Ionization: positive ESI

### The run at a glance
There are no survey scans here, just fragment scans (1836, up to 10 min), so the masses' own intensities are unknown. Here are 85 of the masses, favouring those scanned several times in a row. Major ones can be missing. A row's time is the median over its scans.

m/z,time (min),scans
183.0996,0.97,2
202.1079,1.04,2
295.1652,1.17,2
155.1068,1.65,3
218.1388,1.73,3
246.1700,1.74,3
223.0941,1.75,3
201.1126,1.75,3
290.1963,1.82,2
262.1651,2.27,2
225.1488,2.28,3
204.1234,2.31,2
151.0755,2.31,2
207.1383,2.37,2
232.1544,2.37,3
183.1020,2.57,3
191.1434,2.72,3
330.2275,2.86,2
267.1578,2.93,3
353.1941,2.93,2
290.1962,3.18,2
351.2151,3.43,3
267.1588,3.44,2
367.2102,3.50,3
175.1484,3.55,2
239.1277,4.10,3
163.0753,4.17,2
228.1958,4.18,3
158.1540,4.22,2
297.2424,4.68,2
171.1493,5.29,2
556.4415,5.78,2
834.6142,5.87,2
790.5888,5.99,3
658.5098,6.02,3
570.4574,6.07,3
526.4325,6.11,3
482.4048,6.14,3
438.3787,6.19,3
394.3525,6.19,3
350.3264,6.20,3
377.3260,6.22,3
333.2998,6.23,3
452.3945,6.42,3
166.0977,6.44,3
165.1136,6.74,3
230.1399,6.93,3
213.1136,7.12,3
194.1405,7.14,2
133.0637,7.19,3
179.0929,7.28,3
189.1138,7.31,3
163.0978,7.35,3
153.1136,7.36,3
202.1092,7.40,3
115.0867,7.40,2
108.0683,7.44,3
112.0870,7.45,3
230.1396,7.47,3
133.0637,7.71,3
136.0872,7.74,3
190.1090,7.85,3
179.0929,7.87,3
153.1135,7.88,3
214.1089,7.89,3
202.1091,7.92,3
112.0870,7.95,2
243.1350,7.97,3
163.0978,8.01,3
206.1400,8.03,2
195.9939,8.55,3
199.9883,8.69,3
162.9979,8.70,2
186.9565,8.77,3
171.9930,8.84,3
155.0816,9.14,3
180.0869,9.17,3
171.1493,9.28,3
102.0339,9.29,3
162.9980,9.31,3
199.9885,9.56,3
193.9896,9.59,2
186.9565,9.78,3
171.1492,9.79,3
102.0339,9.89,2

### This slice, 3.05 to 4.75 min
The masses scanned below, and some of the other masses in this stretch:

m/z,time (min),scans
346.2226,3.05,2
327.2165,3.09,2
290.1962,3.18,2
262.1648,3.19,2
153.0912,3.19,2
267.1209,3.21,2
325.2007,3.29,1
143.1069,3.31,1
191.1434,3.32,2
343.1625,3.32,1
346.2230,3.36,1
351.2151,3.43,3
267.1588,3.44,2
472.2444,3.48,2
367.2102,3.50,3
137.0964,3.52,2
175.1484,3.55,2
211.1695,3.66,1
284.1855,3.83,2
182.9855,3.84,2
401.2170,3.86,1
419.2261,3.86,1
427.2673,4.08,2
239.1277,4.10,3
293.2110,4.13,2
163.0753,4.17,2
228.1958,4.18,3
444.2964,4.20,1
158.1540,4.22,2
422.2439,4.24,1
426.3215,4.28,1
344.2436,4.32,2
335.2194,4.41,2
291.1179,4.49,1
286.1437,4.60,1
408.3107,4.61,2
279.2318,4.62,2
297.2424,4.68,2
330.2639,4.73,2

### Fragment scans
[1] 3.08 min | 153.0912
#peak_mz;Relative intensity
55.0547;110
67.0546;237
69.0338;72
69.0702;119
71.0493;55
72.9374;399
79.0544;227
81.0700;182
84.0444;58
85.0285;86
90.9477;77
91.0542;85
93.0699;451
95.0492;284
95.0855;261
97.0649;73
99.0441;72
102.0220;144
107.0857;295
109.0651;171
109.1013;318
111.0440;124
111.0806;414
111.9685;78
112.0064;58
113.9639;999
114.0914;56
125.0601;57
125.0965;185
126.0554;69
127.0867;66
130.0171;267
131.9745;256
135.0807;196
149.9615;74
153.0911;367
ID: Ion C9H13O2+, likely [M+H]+ of C9H12O2; structure open.
Assigned peaks:
- 153.0911 C9H13O2+ precursor
- 135.0807 C9H11O+ (H2O lost)
- 125.0965 C8H13O+ (CO lost)
- 125.0601 C7H9O2+ (C2H4 lost)
- 111.0806 C7H11O+ (C2H2O lost)
- 111.0440 C6H7O2+ (C3H6 lost)
- 109.1013 C8H13+ (CO2 lost)
- 109.0651 C7H9O+ (C2H4O lost)
- 107.0857 C8H11+ (CH2O2 lost)
- 99.0441 C5H7O2+ (C4H6 lost)
- 97.0649 C6H9O+ (C3H4O lost)
- 95.0855 C7H11+ (C2H2O2 lost)
- 95.0492 C6H7O+ (C3H6O lost)
- 93.0699 C7H9+ (C2H4O2 lost)
- 91.0542 C7H7+ (C2H6O2 lost)
- 85.0285 C4H5O2+ (C5H8 lost)
- 81.0700 C6H9+ (C3H4O2 lost)
- 79.0544 C6H7+ (C3H6O2 lost)
- 71.0493 C4H7O+ (C5H6O lost)
- 69.0702 C5H9+ (C4H4O2 lost)
- 69.0338 C4H5O+ (C5H8O lost)
- 67.0546 C5H7+ (C4H6O2 lost)
- 55.0547 C4H7+ (C5H6O2 lost)

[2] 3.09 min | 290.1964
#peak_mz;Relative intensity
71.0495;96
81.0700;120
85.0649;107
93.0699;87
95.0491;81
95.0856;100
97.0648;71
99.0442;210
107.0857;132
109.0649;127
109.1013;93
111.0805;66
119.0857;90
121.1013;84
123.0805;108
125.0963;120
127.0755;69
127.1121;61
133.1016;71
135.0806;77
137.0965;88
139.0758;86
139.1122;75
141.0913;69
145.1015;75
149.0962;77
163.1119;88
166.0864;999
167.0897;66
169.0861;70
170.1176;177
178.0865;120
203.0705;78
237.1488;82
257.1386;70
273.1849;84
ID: Ion C14H28NO5+, likely [M+NH4]+ of C14H24O5; structure open.
Assigned peaks:
- 237.1488 C14H21O3+ (2 H2O + NH3 lost)
- 170.1176 C9H16NO2+ (C5H12O3 lost)
- 163.1119 C11H15O+
- 149.0962 C10H13O+
- 145.1015 C11H13+
- 141.0913 C8H13O2+ (C6H15NO3 lost)
- 139.1122 C9H15O+ (C5H13NO4 lost)
- 139.0758 C8H11O2+
- 137.0965 C9H13O+
- 135.0806 C9H11O+
- 133.1016 C10H13+
- 127.1121 C8H15O+ (C6H13NO4 lost)
- 127.0755 C7H11O2+ (C7H17NO3 lost)
- 125.0963 C8H13O+ (C6H15NO4 lost)
- 123.0805 C8H11O+
- 121.1013 C9H13+
- 119.0857 C9H11+
- 111.0805 C7H11O+ (C7H17NO4 lost)
- 109.1013 C8H13+ (C6H15NO5 lost)
- 109.0649 C7H9O+
- 107.0857 C8H11+
- 99.0442 C5H7O2+ (C9H21NO3 lost)
- 97.0648 C6H9O+ (C8H19NO4 lost)
- 95.0856 C7H11+ (C7H17NO5 lost)
- 95.0491 C6H7O+
- 93.0699 C7H9+
- 85.0649 C5H9O+
- 81.0700 C6H9+
- 71.0495 C4H7O+

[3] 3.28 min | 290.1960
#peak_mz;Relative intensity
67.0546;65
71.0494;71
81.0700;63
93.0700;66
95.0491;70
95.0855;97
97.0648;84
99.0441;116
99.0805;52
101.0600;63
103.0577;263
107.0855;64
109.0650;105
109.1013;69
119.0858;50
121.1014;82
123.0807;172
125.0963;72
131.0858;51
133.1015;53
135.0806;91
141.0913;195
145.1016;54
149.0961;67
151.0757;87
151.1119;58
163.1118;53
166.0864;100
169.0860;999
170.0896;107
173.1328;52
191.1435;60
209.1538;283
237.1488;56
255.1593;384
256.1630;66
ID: Ion C14H28NO5+, likely [M+NH4]+ of C14H24O5; structure open. Much of the strong signal is not assigned to this ion.

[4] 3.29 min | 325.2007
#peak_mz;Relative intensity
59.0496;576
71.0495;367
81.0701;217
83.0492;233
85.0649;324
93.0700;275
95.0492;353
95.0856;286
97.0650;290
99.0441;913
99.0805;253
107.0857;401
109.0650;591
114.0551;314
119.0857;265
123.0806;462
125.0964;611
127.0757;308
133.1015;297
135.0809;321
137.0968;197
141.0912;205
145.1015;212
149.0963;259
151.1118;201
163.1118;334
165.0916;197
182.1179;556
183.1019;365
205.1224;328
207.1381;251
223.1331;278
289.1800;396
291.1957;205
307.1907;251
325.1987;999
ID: Neutral losses: H2O to 307.1907, 2 H2O to 289.1800. By mass alone: 165.0916 C10H13O2+, 163.1118 C11H15O+, 151.1118 C10H15O+, 149.0963 C10H13O+, 145.1015 C11H13+, 141.0912 C8H13O2+, 137.0968 C9H13O+, 135.0809 C9H11O+, 133.1015 C10H13+, 127.0757 C7H11O2+, 125.0964 C8H13O+, 123.0806 C8H11O+, 119.0857 C9H11+, 114.0551 C5H8NO2+, 109.0650 C7H9O+, 107.0857 C8H11+, 99.0805 C6H11O+, 99.0441 C5H7O2+, 97.0650 C6H9O+, 95.0856 C7H11+, 95.0492 C6H7O+, 93.0700 C7H9+, 85.0649 C5H9O+, 83.0492 C5H7O+, 81.0701 C6H9+, 71.0495 C4H7O+, 59.0496 C3H7O+.

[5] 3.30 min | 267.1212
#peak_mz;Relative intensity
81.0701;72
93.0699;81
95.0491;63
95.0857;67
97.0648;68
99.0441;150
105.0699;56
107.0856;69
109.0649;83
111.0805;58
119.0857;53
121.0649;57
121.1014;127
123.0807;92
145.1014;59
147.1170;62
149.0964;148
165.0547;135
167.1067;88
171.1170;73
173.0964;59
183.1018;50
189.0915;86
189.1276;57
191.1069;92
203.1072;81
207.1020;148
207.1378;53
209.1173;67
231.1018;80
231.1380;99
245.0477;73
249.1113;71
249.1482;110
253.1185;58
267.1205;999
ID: Ion C12H20NaO5+, likely [M+Na]+ of C12H20O5; structure open. This scan alone may not settle the call.
Assigned peaks:
- 267.1205 C12H20NaO5+ precursor
- 209.1173 C12H17O3+
- 207.1020 C12H15O3+
- 191.1069 C12H15O2+
- 189.0915 C12H13O2+
- 183.1018 C10H15O3+ (C2H5NaO2 lost)
- 173.0964 C12H13O+
- 167.1067 C10H15O2+ (C2H5NaO3 lost)
- 165.0547 C9H9O3+
- 149.0964 C10H13O+
- 147.1170 C11H15+
- 145.1014 C11H13+
- 123.0807 C8H11O+ (C4H9NaO4 lost)
- 121.1014 C9H13+ (C3H7NaO5 lost)
- 121.0649 C8H9O+
- 119.0857 C9H11+
- 111.0805 C7H11O+ (C5H9NaO4 lost)
- 109.0649 C7H9O+ (C5H11NaO4 lost)
- 107.0856 C8H11+ (C4H9NaO5 lost)
- 105.0699 C8H9+
- 99.0441 C5H7O2+ (C7H13NaO3 lost)
- 97.0648 C6H9O+ (C6H11NaO4 lost)
- 95.0857 C7H11+ (C5H9NaO5 lost)
- 95.0491 C6H7O+ (C6H13NaO4 lost)
- 93.0699 C7H9+ (C5H11NaO5 lost)
- 81.0701 C6H9+ (C6H11NaO5 lost)

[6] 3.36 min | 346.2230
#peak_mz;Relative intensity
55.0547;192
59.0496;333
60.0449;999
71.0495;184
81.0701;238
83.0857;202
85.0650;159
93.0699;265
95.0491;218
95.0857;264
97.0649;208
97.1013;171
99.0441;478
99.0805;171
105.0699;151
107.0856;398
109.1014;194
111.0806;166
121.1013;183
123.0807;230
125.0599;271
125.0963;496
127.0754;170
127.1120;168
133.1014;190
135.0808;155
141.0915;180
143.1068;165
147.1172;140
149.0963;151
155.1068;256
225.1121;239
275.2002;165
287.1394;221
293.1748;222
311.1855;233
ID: Tentative composition C17H32NO6+. This scan alone may not settle the call.
Assigned peaks:
- 311.1855 C17H27O5+ (H2O + NH3 lost)
- 293.1748 C17H25O4+ (2 H2O + NH3 lost)
- 155.1068 C9H15O2+ (C8H17NO4 lost)
- 149.0963 C10H13O+
- 147.1172 C11H15+
- 143.1068 C8H15O2+
- 141.0915 C8H13O2+
- 135.0808 C9H11O+
- 133.1014 C10H13+
- 127.1120 C8H15O+
- 127.0754 C7H11O2+
- 125.0963 C8H13O+
- 125.0599 C7H9O2+
- 123.0807 C8H11O+
- 121.1013 C9H13+
- 111.0806 C7H11O+
- 109.1014 C8H13+
- 107.0856 C8H11+
- 105.0699 C8H9+
- 99.0805 C6H11O+
- 99.0441 C5H7O2+
- 97.1013 C7H13+
- 97.0649 C6H9O+
- 95.0857 C7H11+
- 95.0491 C6H7O+
- 93.0699 C7H9+
- 85.0650 C5H9O+
- 83.0857 C6H11+
- 81.0701 C6H9+
- 71.0495 C4H7O+
- 59.0496 C3H7O+
- 55.0547 C4H7+

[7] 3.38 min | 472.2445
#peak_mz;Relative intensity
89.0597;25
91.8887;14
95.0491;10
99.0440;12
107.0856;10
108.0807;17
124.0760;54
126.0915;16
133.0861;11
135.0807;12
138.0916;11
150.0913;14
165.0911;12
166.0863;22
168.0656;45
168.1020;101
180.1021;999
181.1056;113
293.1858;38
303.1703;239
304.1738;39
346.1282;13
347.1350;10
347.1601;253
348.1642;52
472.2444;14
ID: Tentative composition C25H34N3O6+. This scan alone may not settle the call.
Assigned peaks:
- 472.2444 C25H34N3O6+ precursor
- 347.1601 C18H23N2O5+ (C7H11NO lost)
- 303.1703 C17H23N2O3+ (C8H11NO3 lost)
- 180.1021 C10H14NO2+
- 168.1020 C9H14NO2+
- 168.0656 C8H10NO3+
- 124.0760 C7H10NO+

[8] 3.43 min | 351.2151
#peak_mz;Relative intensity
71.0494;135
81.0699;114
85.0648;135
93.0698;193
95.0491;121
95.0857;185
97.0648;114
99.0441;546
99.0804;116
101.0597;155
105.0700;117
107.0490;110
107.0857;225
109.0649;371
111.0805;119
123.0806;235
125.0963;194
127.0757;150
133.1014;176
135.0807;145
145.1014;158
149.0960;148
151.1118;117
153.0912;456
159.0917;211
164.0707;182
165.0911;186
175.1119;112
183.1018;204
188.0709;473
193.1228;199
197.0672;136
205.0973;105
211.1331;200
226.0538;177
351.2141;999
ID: By mass alone: 159.0917 C10H11N2+, 151.1118 C10H15O+, 149.0960 C10H13O+, 145.1014 C11H13+, 135.0807 C9H11O+, 133.1014 C10H13+, 127.0757 C7H11O2+, 125.0963 C8H13O+, 123.0806 C8H11O+, 111.0805 C7H11O+, 109.0649 C7H9O+, 107.0857 C8H11+, 107.0490 C7H7O+, 105.0700 C8H9+, 101.0597 C5H9O2+, 99.0804 C6H11O+, 99.0441 C5H7O2+, 97.0648 C6H9O+, 95.0857 C7H11+, 95.0491 C6H7O+, 93.0698 C7H9+, 85.0648 C5H9O+, 81.0699 C6H9+, 71.0494 C4H7O+. Often a marker: 159.0917 (tryptophan immonium); isomers are possible.

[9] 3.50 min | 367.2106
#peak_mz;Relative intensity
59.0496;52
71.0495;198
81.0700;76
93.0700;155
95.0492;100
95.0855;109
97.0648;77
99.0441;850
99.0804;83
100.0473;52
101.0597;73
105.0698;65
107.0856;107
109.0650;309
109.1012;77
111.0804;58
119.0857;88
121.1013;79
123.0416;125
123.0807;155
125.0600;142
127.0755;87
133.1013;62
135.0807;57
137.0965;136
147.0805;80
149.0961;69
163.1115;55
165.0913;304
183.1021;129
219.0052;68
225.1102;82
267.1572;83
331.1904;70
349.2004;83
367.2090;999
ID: Candidate ion formulas, none certain: C20H31O6+, score 0.70; C18H32NaO6+, score 0.15; C19H28N4NaO2+, score 0.14. Assuming C20H31O6+: fragments: 349.2004 C20H29O5+, 331.1904 C20H27O4+, 183.1021 C10H15O3+, 165.0913 C10H13O2+, 163.1115 C11H15O+, 149.0961 C10H13O+, 147.0805 C10H11O+, 137.0965 C9H13O+, 135.0807 C9H11O+, 133.1013 C10H13+, 127.0755 C7H11O2+, 125.0600 C7H9O2+, 123.0807 C8H11O+, 121.1013 C9H13+, 119.0857 C9H11+, 111.0804 C7H11O+, 109.1012 C8H13+, 109.0650 C7H9O+, 107.0856 C8H11+, 105.0698 C8H9+, 101.0597 C5H9O2+, 99.0804 C6H11O+, 99.0441 C5H7O2+, 97.0648 C6H9O+, 95.0855 C7H11+, 95.0492 C6H7O+, 93.0700 C7H9+, 81.0700 C6H9+, 71.0495 C4H7O+, 59.0496 C3H7O+.

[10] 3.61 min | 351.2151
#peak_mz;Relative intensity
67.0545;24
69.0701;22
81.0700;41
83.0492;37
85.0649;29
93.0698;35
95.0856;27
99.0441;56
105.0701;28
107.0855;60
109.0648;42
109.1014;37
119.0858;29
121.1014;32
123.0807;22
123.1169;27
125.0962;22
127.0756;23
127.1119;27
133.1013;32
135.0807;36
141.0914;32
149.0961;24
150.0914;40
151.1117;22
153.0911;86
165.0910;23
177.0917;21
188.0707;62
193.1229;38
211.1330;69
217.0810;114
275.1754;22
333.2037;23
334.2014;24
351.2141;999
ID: Neutral losses: H2O to 333.2037. By mass alone: 151.1117 C10H15O+, 150.0914 C9H12NO+, 149.0961 C10H13O+, 141.0914 C8H13O2+, 135.0807 C9H11O+, 133.1013 C10H13+, 127.1119 C8H15O+, 127.0756 C7H11O2+, 125.0962 C8H13O+, 123.1169 C9H15+, 123.0807 C8H11O+, 121.1014 C9H13+, 119.0858 C9H11+, 109.1014 C8H13+, 109.0648 C7H9O+, 107.0855 C8H11+, 105.0701 C8H9+, 99.0441 C5H7O2+, 95.0856 C7H11+, 93.0698 C7H9+, 85.0649 C5H9O+, 83.0492 C5H7O+, 81.0700 C6H9+, 69.0701 C5H9+, 67.0545 C5H7+.

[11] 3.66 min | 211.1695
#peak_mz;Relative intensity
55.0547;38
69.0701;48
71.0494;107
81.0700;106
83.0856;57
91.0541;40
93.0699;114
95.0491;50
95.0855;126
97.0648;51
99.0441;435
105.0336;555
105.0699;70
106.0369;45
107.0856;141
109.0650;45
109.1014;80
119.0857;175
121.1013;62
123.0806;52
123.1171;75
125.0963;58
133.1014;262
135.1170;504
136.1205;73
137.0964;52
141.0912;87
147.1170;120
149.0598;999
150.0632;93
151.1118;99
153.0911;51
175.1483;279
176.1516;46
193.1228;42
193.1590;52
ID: Ion C13H23O2+, likely [M+H]+ of C13H22O2; structure open.
Assigned peaks:
- 193.1590 C13H21O+ (H2O lost)
- 175.1483 C13H19+ (2 H2O lost)
- 153.0911 C9H13O2+ (C4H10 lost)
- 151.1118 C10H15O+ (C3H8O lost)
- 147.1170 C11H15+
- 141.0912 C8H13O2+ (C5H10 lost)
- 137.0964 C9H13O+ (C4H10O lost)
- 135.1170 C10H15+ (C3H8O2 lost)
- 133.1014 C10H13+
- 125.0963 C8H13O+ (C5H10O lost)
- 123.1171 C9H15+ (C4H8O2 lost)
- 123.0806 C8H11O+ (C5H12O lost)
- 121.1013 C9H13+ (C4H10O2 lost)
- 109.1014 C8H13+ (C5H10O2 lost)
- 109.0650 C7H9O+ (C6H14O lost)
- 107.0856 C8H11+ (C5H12O2 lost)
- 105.0699 C8H9+
- 99.0441 C5H7O2+ (C8H16 lost)
- 97.0648 C6H9O+ (C7H14O lost)
- 95.0855 C7H11+ (C6H12O2 lost)
- 95.0491 C6H7O+ (C7H16O lost)
- 93.0699 C7H9+ (C6H14O2 lost)
- 91.0541 C7H7+
- 83.0856 C6H11+ (C7H12O2 lost)
- 81.0700 C6H9+ (C7H14O2 lost)
- 71.0494 C4H7O+ (C9H16O lost)
- 69.0701 C5H9+ (C8H14O2 lost)

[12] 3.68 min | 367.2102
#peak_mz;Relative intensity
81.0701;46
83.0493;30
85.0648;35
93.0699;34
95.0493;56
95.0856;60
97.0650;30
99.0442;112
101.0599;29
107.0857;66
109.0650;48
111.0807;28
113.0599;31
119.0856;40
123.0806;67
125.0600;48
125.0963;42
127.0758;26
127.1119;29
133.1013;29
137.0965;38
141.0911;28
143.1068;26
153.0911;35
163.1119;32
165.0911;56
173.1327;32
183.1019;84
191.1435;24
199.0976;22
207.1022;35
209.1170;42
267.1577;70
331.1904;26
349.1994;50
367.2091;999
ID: Neutral losses: H2O to 349.1994, 2 H2O to 331.1904. By mass alone: 173.1327 C13H17+, 163.1119 C11H15O+, 143.1068 C8H15O2+, 141.0911 C8H13O2+, 137.0965 C9H13O+, 133.1013 C10H13+, 127.1119 C8H15O+, 127.0758 C7H11O2+, 125.0963 C8H13O+, 125.0600 C7H9O2+, 123.0806 C8H11O+, 119.0856 C9H11+, 113.0599 C6H9O2+, 111.0807 C7H11O+, 109.0650 C7H9O+, 107.0857 C8H11+, 101.0599 C5H9O2+, 99.0442 C5H7O2+, 97.0650 C6H9O+, 95.0856 C7H11+, 95.0493 C6H7O+, 93.0699 C7H9+, 85.0648 C5H9O+, 83.0493 C5H7O+, 81.0701 C6H9+.

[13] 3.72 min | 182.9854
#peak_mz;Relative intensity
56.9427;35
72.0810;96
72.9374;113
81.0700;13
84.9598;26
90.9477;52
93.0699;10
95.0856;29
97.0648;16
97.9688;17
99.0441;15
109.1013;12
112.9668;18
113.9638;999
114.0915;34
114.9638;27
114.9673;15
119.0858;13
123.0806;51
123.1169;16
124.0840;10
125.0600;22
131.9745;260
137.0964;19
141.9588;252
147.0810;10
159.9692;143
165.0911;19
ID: Likely inorganic or metal-containing ion.

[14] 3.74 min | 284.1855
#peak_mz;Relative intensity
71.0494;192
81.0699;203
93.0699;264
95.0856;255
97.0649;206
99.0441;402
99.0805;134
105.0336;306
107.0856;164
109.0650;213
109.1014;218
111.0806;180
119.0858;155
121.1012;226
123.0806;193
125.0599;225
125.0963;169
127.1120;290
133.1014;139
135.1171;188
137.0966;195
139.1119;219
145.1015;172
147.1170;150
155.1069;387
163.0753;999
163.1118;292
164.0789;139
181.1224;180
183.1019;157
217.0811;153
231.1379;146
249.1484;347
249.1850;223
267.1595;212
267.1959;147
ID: Tentative composition C15H26NO4+.
Assigned peaks:
- 267.1595 C15H23O4+ (NH3 lost)
- 249.1484 C15H21O3+ (H2O + NH3 lost)
- 231.1379 C15H19O2+ (2 H2O + NH3 lost)
- 183.1019 C10H15O3+ (C5H11NO lost)
- 181.1224 C11H17O2+ (C4H9NO2 lost)
- 163.1118 C11H15O+ (C4H11NO3 lost)
- 155.1069 C9H15O2+ (C6H11NO2 lost)
- 147.1170 C11H15+ (C4H11NO4 lost)
- 145.1015 C11H13+
- 139.1119 C9H15O+ (C6H11NO3 lost)
- 137.0966 C9H13O+ (C6H13NO3 lost)
- 135.1171 C10H15+ (C5H11NO4 lost)
- 133.1014 C10H13+ (C5H13NO4 lost)
- 127.1120 C8H15O+ (C7H11NO3 lost)
- 125.0963 C8H13O+ (C7H13NO3 lost)
- 125.0599 C7H9O2+ (C8H17NO2 lost)
- 123.0806 C8H11O+ (C7H15NO3 lost)
- 121.1012 C9H13+ (C6H13NO4 lost)
- 119.0858 C9H11+ (C6H15NO4 lost)
- 111.0806 C7H11O+ (C8H15NO3 lost)
- 109.1014 C8H13+ (C7H13NO4 lost)
- 109.0650 C7H9O+ (C8H17NO3 lost)
- 107.0856 C8H11+ (C7H15NO4 lost)
- 105.0336 C7H5O+
- 99.0805 C6H11O+ (C9H15NO3 lost)
- 99.0441 C5H7O2+ (C10H19NO2 lost)
- 97.0649 C6H9O+ (C9H17NO3 lost)
- 95.0856 C7H11+ (C8H15NO4 lost)
- 93.0699 C7H9+ (C8H17NO4 lost)
- 81.0699 C6H9+
- 71.0494 C4H7O+

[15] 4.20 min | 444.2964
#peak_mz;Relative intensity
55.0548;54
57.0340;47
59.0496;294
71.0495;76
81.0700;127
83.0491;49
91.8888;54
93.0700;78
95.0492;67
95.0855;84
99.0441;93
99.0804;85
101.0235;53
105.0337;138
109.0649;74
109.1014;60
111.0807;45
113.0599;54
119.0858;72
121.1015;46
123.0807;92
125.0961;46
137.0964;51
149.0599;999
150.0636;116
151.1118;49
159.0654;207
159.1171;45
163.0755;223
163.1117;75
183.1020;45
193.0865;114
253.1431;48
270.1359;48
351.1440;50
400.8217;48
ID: Tentative composition C23H42NO7+. This scan alone may not settle the call.
Assigned peaks:
- 253.1431 C14H21O4+ (C9H21NO3 lost)
- 193.0865 C11H13O3+
- 183.1020 C10H15O3+
- 163.1117 C11H15O+
- 163.0755 C10H11O2+
- 159.1171 C12H15+
- 159.0654 C7H11O4+
- 151.1118 C10H15O+
- 149.0599 C9H9O2+
- 137.0964 C9H13O+
- 125.0961 C8H13O+
- 123.0807 C8H11O+
- 121.1015 C9H13+
- 119.0858 C9H11+
- 113.0599 C6H9O2+
- 111.0807 C7H11O+
- 109.1014 C8H13+
- 109.0649 C7H9O+
- 105.0337 C7H5O+
- 101.0235 C4H5O3+
- 99.0804 C6H11O+
- 99.0441 C5H7O2+
- 95.0855 C7H11+
- 95.0492 C6H7O+
- 93.0700 C7H9+
- 83.0491 C5H7O+
- 81.0700 C6H9+
- 71.0495 C4H7O+
- 59.0496 C3H7O+
- 57.0340 C3H5O+
- 55.0548 C4H7+

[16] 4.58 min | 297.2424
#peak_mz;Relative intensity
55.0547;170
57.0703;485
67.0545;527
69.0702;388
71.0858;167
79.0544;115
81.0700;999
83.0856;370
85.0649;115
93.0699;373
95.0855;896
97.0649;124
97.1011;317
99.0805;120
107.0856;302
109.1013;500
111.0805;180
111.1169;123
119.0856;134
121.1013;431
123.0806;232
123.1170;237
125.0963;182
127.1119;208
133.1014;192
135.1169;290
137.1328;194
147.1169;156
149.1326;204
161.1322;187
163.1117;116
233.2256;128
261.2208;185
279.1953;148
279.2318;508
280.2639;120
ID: Ion formula C18H33O3+; adduct and structure open.
Assigned peaks:
- 279.2318 C18H31O2+ (H2O lost)
- 261.2208 C18H29O+ (2 H2O lost)
- 163.1117 C11H15O+
- 161.1322 C12H17+
- 149.1326 C11H17+ (C7H16O3 lost)
- 147.1169 C11H15+
- 137.1328 C10H17+ (C8H16O3 lost)
- 135.1169 C10H15+ (C8H18O3 lost)
- 133.1014 C10H13+
- 127.1119 C8H15O+ (C10H18O2 lost)
- 125.0963 C8H13O+ (C10H20O2 lost)
- 123.1170 C9H15+ (C9H18O3 lost)
- 123.0806 C8H11O+ (C10H22O2 lost)
- 121.1013 C9H13+ (C9H20O3 lost)
- 119.0856 C9H11+
- 111.1169 C8H15+ (C10H18O3 lost)
- 111.0805 C7H11O+ (C11H22O2 lost)
- 109.1013 C8H13+ (C10H20O3 lost)
- 107.0856 C8H11+ (C10H22O3 lost)
- 99.0805 C6H11O+ (C12H22O2 lost)
- 97.1011 C7H13+
- 97.0649 C6H9O+
- 95.0855 C7H11+
- 93.0699 C7H9+
- 85.0649 C5H9O+
- 83.0856 C6H11+
- 81.0700 C6H9+
- 79.0544 C6H7+
- 71.0858 C5H11+
- 69.0702 C5H9+
- 67.0545 C5H7+
- 57.0703 C4H9+
- 55.0547 C4H7+

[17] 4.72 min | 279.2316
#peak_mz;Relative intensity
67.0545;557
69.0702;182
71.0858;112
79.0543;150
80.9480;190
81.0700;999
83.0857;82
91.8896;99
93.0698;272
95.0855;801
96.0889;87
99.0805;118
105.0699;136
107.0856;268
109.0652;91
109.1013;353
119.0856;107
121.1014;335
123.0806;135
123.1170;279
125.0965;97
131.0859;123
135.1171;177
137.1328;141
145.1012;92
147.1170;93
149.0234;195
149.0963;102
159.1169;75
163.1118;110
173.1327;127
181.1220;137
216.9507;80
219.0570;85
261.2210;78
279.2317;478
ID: Ion formula C18H31O2+; adduct and structure open. Class: Fatty Acyls.
Assigned peaks:
- 279.2317 C18H31O2+ precursor
- 261.2210 C18H29O+ (H2O lost)
- 181.1220 C11H17O2+ (C7H14 lost)
- 163.1118 C11H15O+ (C7H16O lost)
- 149.0963 C10H13O+ (C8H18O lost)
- 147.1170 C11H15+ (C7H16O2 lost)
- 145.1012 C11H13+
- 137.1328 C10H17+ (C8H14O2 lost)
- 135.1171 C10H15+ (C8H16O2 lost)
- 131.0859 C10H11+
- 125.0965 C8H13O+ (C10H18O lost)
- 123.1170 C9H15+ (C9H16O2 lost)
- 123.0806 C8H11O+ (C10H20O lost)
- 121.1014 C9H13+ (C9H18O2 lost)
- 119.0856 C9H11+ (C9H20O2 lost)
- 109.1013 C8H13+ (C10H18O2 lost)
- 109.0652 C7H9O+ (C11H22O lost)
- 107.0856 C8H11+ (C10H20O2 lost)
- 105.0699 C8H9+ (C10H22O2 lost)
- 99.0805 C6H11O+ (C12H20O lost)
- 95.0855 C7H11+ (C11H20O2 lost)
- 93.0698 C7H9+ (C11H22O2 lost)
- 83.0857 C6H11+ (C12H20O2 lost)
- 81.0700 C6H9+ (C12H22O2 lost)
- 79.0543 C6H7+
- 71.0858 C5H11+
- 69.0702 C5H9+
- 67.0545 C5H7+

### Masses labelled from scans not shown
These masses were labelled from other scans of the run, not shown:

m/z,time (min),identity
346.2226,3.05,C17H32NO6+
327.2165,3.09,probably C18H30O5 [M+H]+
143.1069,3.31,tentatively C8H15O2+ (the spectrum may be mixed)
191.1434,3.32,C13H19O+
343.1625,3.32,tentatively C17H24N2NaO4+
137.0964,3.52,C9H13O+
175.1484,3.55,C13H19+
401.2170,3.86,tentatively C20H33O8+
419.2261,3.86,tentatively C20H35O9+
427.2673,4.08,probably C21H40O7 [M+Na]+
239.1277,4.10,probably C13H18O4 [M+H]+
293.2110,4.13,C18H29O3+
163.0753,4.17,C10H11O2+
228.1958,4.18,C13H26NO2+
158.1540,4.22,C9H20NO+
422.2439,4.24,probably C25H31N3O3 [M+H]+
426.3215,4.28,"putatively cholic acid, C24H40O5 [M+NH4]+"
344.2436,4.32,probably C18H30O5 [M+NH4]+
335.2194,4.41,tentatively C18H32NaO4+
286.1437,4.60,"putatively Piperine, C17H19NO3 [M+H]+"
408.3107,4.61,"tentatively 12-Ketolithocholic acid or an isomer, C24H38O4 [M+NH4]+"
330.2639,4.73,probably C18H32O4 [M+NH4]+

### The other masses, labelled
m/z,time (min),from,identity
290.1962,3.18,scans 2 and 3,probably C14H24O5 [M+NH4]+
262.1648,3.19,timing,probably [M+NH4]+ of the molecule that gives 267.1209 (C12H20O5)
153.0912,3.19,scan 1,probably C9H12O2 [M+H]+
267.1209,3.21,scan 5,probably C12H20O5 [M+Na]+
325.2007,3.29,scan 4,unassigned
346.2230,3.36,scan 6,tentatively C17H32NO6+
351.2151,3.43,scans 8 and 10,unassigned
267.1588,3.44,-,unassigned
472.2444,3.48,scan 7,tentatively C25H34N3O6+
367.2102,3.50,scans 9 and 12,unassigned
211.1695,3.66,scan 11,probably C13H22O2 [M+H]+
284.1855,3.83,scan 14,tentatively C15H26NO4+
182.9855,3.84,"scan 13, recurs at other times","probably an inorganic or metal-containing ion (perhaps background, or a peak's tail)"
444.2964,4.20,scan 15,tentatively C23H42NO7+
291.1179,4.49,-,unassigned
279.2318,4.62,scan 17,C18H31O2+
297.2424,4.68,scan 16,C18H33O3+

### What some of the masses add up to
- At 3.21 min, 2 masses probably come from one molecule, C12H20O5: 267.1209 [M+Na]+ and 262.1648 [M+NH4]+.